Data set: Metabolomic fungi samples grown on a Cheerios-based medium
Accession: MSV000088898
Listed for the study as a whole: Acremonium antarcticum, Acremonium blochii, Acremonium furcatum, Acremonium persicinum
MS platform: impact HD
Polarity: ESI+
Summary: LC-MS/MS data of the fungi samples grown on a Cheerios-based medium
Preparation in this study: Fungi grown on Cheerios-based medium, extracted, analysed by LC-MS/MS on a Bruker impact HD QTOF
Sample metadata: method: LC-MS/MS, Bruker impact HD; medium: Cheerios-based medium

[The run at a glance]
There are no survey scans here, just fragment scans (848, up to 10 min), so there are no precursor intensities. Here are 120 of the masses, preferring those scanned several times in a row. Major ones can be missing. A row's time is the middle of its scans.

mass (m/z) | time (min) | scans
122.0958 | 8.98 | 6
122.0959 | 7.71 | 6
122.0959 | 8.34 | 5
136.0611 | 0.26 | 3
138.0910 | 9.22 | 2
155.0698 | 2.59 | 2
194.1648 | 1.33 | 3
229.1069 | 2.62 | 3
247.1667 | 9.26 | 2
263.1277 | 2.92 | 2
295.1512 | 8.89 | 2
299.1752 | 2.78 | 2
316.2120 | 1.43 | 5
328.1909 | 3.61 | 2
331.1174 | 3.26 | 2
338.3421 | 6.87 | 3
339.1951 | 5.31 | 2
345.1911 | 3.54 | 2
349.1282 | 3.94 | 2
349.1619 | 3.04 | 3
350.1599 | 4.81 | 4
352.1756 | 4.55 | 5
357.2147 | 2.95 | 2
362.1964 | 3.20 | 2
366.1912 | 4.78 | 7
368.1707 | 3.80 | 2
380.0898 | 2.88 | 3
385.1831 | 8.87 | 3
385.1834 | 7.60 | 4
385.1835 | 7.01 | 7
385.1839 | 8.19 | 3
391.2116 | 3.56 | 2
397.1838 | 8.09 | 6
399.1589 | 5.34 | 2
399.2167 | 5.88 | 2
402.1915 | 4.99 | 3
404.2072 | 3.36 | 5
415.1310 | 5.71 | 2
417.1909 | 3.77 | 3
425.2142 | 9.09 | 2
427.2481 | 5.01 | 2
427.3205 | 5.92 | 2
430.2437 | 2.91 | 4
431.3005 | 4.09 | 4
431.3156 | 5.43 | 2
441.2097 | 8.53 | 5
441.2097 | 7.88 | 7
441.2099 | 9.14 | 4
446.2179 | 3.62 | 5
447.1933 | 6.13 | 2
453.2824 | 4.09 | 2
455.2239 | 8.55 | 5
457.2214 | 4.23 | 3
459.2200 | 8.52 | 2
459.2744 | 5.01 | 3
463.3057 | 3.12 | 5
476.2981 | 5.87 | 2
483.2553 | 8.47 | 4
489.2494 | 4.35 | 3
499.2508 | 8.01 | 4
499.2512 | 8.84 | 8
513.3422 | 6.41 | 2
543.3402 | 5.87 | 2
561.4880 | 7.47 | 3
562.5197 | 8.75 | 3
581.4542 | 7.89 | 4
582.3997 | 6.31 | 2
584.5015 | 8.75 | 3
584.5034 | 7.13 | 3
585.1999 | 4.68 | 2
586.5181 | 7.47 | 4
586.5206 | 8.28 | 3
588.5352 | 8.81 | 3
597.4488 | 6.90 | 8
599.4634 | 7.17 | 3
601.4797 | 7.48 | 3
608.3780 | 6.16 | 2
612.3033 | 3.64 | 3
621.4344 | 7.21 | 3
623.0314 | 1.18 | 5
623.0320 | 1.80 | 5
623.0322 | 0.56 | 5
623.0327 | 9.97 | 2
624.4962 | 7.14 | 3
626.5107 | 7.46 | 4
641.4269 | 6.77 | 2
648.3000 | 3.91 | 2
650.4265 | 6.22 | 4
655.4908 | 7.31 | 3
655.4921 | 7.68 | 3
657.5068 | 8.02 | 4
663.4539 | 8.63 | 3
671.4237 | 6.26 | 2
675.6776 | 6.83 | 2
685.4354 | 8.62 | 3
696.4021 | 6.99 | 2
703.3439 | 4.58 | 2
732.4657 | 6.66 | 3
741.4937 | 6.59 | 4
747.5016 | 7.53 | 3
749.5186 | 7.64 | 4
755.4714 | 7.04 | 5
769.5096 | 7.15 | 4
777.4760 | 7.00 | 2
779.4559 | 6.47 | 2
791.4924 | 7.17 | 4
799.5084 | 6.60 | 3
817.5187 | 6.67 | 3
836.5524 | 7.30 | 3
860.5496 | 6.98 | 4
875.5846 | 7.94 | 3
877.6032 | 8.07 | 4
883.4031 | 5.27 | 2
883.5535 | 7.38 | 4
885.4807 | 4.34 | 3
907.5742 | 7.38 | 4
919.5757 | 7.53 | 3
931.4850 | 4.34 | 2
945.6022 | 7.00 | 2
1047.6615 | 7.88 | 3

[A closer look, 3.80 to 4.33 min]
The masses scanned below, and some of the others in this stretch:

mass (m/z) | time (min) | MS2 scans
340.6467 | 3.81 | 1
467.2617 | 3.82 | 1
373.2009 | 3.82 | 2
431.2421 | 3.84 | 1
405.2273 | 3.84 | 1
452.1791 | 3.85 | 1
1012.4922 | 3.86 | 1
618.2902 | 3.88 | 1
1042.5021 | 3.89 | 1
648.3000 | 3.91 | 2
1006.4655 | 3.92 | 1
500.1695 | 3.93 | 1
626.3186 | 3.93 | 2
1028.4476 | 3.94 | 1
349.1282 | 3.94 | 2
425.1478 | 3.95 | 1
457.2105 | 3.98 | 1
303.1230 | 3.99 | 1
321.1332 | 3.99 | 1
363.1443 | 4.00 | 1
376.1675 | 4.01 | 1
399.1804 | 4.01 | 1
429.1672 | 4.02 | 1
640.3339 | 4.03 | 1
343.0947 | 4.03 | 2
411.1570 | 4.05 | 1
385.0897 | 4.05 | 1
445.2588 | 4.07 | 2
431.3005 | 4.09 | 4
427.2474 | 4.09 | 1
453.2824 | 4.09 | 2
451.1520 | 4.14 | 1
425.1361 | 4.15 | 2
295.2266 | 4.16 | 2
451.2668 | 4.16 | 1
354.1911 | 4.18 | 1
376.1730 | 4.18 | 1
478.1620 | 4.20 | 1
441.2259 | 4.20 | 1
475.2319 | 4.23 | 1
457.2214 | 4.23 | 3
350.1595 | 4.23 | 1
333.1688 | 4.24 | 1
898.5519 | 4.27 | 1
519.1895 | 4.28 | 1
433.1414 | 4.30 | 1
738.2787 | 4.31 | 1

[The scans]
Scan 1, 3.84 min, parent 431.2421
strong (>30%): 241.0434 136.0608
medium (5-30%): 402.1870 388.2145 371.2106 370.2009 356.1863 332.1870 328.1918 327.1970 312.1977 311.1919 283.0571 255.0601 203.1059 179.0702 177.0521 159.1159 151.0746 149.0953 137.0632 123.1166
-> By mass alone: 159.1159 C12H15+, 123.1166 C9H15+. No formula scored well. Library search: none.

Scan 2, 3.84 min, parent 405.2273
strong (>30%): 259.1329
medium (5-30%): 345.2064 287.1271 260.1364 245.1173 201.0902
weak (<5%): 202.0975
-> Ion formula probably C23H33O6+. Confidence 0.83.

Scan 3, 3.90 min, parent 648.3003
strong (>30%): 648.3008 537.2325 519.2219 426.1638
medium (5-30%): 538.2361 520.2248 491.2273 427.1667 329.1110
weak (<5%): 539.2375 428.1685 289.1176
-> Ion C32H43N5NaO8+, likely [M+Na]+ of C32H43N5O8; structure open. Another ion of the same compound would help confirm this. Confidence 0.74.

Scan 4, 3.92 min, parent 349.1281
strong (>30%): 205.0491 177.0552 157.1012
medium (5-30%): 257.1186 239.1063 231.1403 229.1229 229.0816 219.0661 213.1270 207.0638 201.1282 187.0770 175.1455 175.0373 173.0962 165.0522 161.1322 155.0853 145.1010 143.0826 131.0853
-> Neutral losses: C6H8O6 to 173.0962. Ion formula probably C18H21O7+.

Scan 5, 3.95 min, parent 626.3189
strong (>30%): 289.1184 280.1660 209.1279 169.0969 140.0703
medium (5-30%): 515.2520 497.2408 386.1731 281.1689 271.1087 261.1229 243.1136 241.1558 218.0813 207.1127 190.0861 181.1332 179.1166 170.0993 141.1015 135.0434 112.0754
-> Comes out with scan 3, and the two masses fit one molecule, C32H43N5O8, as [M+Na]+ there and [M+H]+ here. That would make the ion C32H44N5O8+.

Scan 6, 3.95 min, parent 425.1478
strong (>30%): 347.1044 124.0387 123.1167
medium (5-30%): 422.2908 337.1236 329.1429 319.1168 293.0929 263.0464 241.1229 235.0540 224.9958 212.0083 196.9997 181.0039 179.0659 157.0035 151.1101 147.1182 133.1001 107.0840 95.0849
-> By mass alone: 133.1001 C10H13+, 124.0387 C6H6NO2+, 123.1167 C9H15+, 95.0849 C7H11+. No formula scored well. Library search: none.

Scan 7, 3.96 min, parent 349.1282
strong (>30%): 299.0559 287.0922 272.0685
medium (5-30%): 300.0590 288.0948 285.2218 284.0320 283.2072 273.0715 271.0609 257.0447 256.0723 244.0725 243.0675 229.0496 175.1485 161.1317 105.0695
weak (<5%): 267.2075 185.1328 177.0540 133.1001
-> The ion is C18H21O7+. A better scan would help confirm this.

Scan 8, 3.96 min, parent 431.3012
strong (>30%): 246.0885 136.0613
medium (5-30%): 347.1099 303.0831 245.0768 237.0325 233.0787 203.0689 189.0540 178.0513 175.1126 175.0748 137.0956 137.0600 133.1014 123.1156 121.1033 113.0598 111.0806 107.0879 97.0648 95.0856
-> By mass alone: 137.0956 C9H13O+, 136.0613 C5H6N5+, 133.1014 C10H13+, 123.1156 C9H15+, 111.0806 C7H11O+. Possible markers: 136.0613 (protonated adenine). No formula scored well. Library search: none.

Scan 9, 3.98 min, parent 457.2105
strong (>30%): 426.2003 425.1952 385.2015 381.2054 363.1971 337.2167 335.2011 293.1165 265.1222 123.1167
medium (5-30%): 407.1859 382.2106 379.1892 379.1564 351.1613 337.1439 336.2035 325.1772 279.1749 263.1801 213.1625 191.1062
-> By mass alone: 123.1167 C9H15+. No formula scored well. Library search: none.

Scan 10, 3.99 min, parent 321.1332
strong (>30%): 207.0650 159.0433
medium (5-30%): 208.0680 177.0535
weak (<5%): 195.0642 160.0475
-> Putatively mycophenolic acid (C17H20O6, [M+H]+): COc1c(C)c2c(c(O)c1CC=C(C)CCC(=O)O)C(=O)OC2. Class: Organoheterocyclic compounds / Isocoumarans.

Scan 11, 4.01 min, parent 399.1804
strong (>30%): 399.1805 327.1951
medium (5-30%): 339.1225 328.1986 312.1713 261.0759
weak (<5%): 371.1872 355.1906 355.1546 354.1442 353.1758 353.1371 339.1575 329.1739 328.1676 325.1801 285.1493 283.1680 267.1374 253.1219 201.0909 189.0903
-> Ion C23H27O6+, likely [M+H]+ of C23H26O6; structure open. Confidence 0.92.
Structure candidates for C23H26O6 [M+H]+, most likely first: Rotiorinol c, CC(=O)C1=C2C=C3C=C(C=CC(C)=CC(C)CCO)OC=C3C(O)C2(C)OC1=O, p=28%; CCC(C)(O)C=C(C)C=CC1=CC2=CC3=C(C(C)=O)C(=O)OC3(C)C(O)C2=CO1, p=5%; something else, p=67%

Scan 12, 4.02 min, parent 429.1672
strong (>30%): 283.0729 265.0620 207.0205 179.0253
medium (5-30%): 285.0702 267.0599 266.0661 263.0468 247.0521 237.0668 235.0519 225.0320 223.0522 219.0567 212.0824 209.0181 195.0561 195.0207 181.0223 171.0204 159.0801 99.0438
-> Ion formula probably C21H30ClO7+. Confidence 0.81.

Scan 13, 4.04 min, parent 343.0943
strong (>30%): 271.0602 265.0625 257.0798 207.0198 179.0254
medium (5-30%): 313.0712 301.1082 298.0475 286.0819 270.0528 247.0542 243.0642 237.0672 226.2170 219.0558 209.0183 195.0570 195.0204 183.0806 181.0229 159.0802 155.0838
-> Reads as metal adduct ion. Confidence 0.62.

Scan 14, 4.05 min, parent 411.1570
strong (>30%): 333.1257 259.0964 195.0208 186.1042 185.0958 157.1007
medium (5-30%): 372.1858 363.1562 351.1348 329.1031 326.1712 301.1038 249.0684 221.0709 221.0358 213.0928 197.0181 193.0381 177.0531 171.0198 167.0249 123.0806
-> Neutral losses: C2H4O2 to 351.1348. Ion formula probably C21H28ClO6+. Another ion of the same compound would help confirm this. Confidence 0.78.

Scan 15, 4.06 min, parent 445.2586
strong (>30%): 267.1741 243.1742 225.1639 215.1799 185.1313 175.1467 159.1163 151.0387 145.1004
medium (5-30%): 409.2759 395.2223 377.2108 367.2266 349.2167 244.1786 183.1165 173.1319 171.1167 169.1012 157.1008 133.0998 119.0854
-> The ion is C26H37O6+. Confidence 0.91.

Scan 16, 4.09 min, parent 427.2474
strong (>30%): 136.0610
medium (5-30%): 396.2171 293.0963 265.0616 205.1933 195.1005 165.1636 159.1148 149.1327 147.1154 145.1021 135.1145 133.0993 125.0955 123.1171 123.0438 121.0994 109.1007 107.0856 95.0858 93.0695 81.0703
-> Ion formula probably C26H35O5+. Much of the strong signal is not assigned to this ion.

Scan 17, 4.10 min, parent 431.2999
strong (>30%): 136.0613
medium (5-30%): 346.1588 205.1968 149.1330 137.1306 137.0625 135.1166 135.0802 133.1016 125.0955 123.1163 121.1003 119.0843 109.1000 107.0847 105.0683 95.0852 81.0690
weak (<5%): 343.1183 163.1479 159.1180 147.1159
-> By mass alone: 136.0613 C5H6N5+, 123.1163 C9H15+, 121.1003 C9H13+, 109.1000 C8H13+, 107.0847 C8H11+. Possible markers: 136.0613 (protonated adenine). No formula scored well. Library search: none.

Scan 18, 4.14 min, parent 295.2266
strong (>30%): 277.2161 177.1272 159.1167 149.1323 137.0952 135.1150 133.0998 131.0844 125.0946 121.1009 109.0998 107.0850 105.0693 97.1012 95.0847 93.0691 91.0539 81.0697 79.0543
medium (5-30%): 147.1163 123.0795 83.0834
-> Ion C18H31O3+, likely [M+H]+ of C18H30O3; structure open. Confidence 0.84.

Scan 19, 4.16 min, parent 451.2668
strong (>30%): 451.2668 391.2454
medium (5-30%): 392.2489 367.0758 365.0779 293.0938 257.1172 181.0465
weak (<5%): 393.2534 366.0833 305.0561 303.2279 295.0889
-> Neutral losses: C2H4O2 to 391.2454. Ion C23H40NaO7+, likely [M+Na]+ of C23H40O7; structure open. Confidence 0.71.

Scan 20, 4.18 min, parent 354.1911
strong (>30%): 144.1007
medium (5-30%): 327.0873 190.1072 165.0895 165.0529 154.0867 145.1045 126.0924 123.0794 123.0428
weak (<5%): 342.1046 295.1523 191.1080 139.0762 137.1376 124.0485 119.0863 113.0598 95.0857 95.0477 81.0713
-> Ion C18H28NO6+, likely [M+H]+ of C18H27NO6; structure open. Confidence 0.81.
Structure candidates for C18H27NO6 [M+H]+, most likely first: COc1cc(C2(C)OCC(CN3CCOCC3)O2)cc(OC)c1OC, p=43%; something else, p=57%

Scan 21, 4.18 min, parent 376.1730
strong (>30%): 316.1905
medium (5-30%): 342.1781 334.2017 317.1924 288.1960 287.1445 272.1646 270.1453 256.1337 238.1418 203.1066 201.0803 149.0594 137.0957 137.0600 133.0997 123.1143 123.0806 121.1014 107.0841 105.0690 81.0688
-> Appears at about the same time as scan 20, and together they fit one molecule, C18H27NO6, as [M+H]+ there and [M+Na]+ here. The ion is then C18H27NNaO6+.

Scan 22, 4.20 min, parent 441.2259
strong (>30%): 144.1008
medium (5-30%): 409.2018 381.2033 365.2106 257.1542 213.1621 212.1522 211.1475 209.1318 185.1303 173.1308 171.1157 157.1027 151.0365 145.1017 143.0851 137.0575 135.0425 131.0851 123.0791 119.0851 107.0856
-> By mass alone: 171.1157 C13H15+, 143.0851 C11H11+, 131.0851 C10H11+, 119.0851 C9H11+, 107.0856 C8H11+. No formula scored well. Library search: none.

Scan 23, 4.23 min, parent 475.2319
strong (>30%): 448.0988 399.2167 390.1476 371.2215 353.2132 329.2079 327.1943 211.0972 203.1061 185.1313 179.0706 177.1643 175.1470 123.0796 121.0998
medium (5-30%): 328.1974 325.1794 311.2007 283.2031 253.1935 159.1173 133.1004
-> Ion formula probably C26H35O8+. Confidence 0.82.

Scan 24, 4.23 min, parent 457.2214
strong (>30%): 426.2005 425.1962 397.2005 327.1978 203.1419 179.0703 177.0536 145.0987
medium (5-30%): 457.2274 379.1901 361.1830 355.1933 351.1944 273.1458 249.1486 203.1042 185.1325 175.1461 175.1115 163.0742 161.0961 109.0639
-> Ion formula probably C26H33O7+. Confidence 0.78.
Structure candidates for C26H32O7 [M+H]+, most likely first: Berkeleydione, C=C1C2(C)CC3C(C)=C4CC(=O)OC(C)(C)C4=CCC3(C)C1(C(=O)OC)C(=O)C(C)(O)C2=O, p=19%; Dhilirolide F, C=C1C2(C)CC3C(C)=C4CC(=O)OC(C)(C)C4=CCC3(C)C1(C(=O)OC)C(O)(C(C)=O)C2=O, p=5%; something else, p=76%

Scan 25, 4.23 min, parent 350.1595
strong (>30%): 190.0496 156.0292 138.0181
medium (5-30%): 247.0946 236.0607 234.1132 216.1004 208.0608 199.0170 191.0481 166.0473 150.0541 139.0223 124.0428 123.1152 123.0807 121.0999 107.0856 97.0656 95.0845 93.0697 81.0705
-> Ion C18H24NO6+, likely [M+H]+ of C18H23NO6; structure open. Confidence 0.89.

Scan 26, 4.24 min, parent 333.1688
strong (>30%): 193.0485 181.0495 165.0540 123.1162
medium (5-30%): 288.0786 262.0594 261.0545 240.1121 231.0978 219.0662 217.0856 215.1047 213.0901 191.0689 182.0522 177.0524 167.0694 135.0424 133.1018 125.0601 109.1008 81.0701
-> Ion formula probably C19H25O5+. Confidence 0.88.
Structure candidates for C19H24O5 [M+H]+, most likely first: Neocosmosin A, COc1cc(O)c2c(c1)CC(=O)CCCCC=CCC(C)OC2=O, p=19%; something else, p=81%

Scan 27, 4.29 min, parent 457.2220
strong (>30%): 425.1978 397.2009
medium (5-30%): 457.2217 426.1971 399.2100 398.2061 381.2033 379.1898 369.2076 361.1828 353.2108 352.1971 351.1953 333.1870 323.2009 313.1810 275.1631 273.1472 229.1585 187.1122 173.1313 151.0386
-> Neutral losses: C2H4O2 to 397.2009. Ion C26H33O7+, likely [M+H]+ of C26H32O7; structure open. Confidence 0.75.
Structure candidates for C26H32O7 [M+H]+, most likely first: Berkeleydione, C=C1C2(C)CC3C(C)=C4CC(=O)OC(C)(C)C4=CCC3(C)C1(C(=O)OC)C(=O)C(C)(O)C2=O, p=38%; Dhilirolide F, C=C1C2(C)CC3C(C)=C4CC(=O)OC(C)(C)C4=CCC3(C)C1(C(=O)OC)C(O)(C(C)=O)C2=O, p=8%; something else, p=54%

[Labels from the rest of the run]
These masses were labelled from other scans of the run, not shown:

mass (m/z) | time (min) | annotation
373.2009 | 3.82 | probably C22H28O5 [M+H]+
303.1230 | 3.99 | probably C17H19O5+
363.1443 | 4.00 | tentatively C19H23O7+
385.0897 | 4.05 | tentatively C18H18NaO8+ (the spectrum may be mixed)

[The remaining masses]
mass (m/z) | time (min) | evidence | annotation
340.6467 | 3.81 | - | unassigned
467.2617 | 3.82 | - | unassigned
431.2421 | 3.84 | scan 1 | unassigned
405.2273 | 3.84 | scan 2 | tentatively C23H33O6+
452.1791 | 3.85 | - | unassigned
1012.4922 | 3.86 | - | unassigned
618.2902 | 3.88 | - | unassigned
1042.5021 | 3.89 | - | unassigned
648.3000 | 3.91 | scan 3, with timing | probably [M+Na]+ of the molecule that gives 626.3186 (C32H43N5O8)
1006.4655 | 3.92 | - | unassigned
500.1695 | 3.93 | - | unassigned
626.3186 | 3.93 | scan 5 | probably C32H43N5O8 [M+H]+
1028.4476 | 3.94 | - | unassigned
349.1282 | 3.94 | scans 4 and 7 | tentatively C18H21O7+
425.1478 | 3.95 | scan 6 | unassigned
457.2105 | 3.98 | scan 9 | unassigned
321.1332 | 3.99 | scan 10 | putatively mycophenolic acid, C17H20O6 [M+H]+
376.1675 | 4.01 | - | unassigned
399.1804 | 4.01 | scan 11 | probably C23H26O6 [M+H]+
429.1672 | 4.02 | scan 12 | tentatively C21H30ClO7+
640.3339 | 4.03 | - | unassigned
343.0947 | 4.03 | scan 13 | probably a metal adduct ion
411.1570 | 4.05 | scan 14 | tentatively C21H28ClO6+
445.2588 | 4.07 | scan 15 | C26H37O6+
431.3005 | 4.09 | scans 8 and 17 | unassigned
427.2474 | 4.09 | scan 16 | tentatively C26H35O5+ (the spectrum may be mixed)
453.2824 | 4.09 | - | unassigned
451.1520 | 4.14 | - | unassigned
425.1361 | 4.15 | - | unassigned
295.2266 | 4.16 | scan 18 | probably C18H30O3 [M+H]+
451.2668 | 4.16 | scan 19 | probably C23H40O7 [M+Na]+
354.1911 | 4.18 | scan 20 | probably C18H27NO6 [M+H]+
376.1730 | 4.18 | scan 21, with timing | probably [M+Na]+ of the molecule that gives 354.1911 (C18H27NO6)
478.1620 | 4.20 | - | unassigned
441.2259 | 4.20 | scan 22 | unassigned
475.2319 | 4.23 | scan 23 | tentatively C26H35O8+
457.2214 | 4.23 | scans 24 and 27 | probably C26H32O7 [M+H]+
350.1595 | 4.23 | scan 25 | probably C18H23NO6 [M+H]+
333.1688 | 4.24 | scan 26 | tentatively C19H25O5+
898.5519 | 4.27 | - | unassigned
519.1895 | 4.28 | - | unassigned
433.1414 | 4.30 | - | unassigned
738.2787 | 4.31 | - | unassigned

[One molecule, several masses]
- At 3.93 min, 2 masses probably come from one molecule, C32H43N5O8: 626.3186 [M+H]+ and 648.3000 [M+Na]+.
- At 4.18 min, 2 masses probably come from one molecule, C18H27NO6: 354.1911 [M+H]+ and 376.1730 [M+Na]+.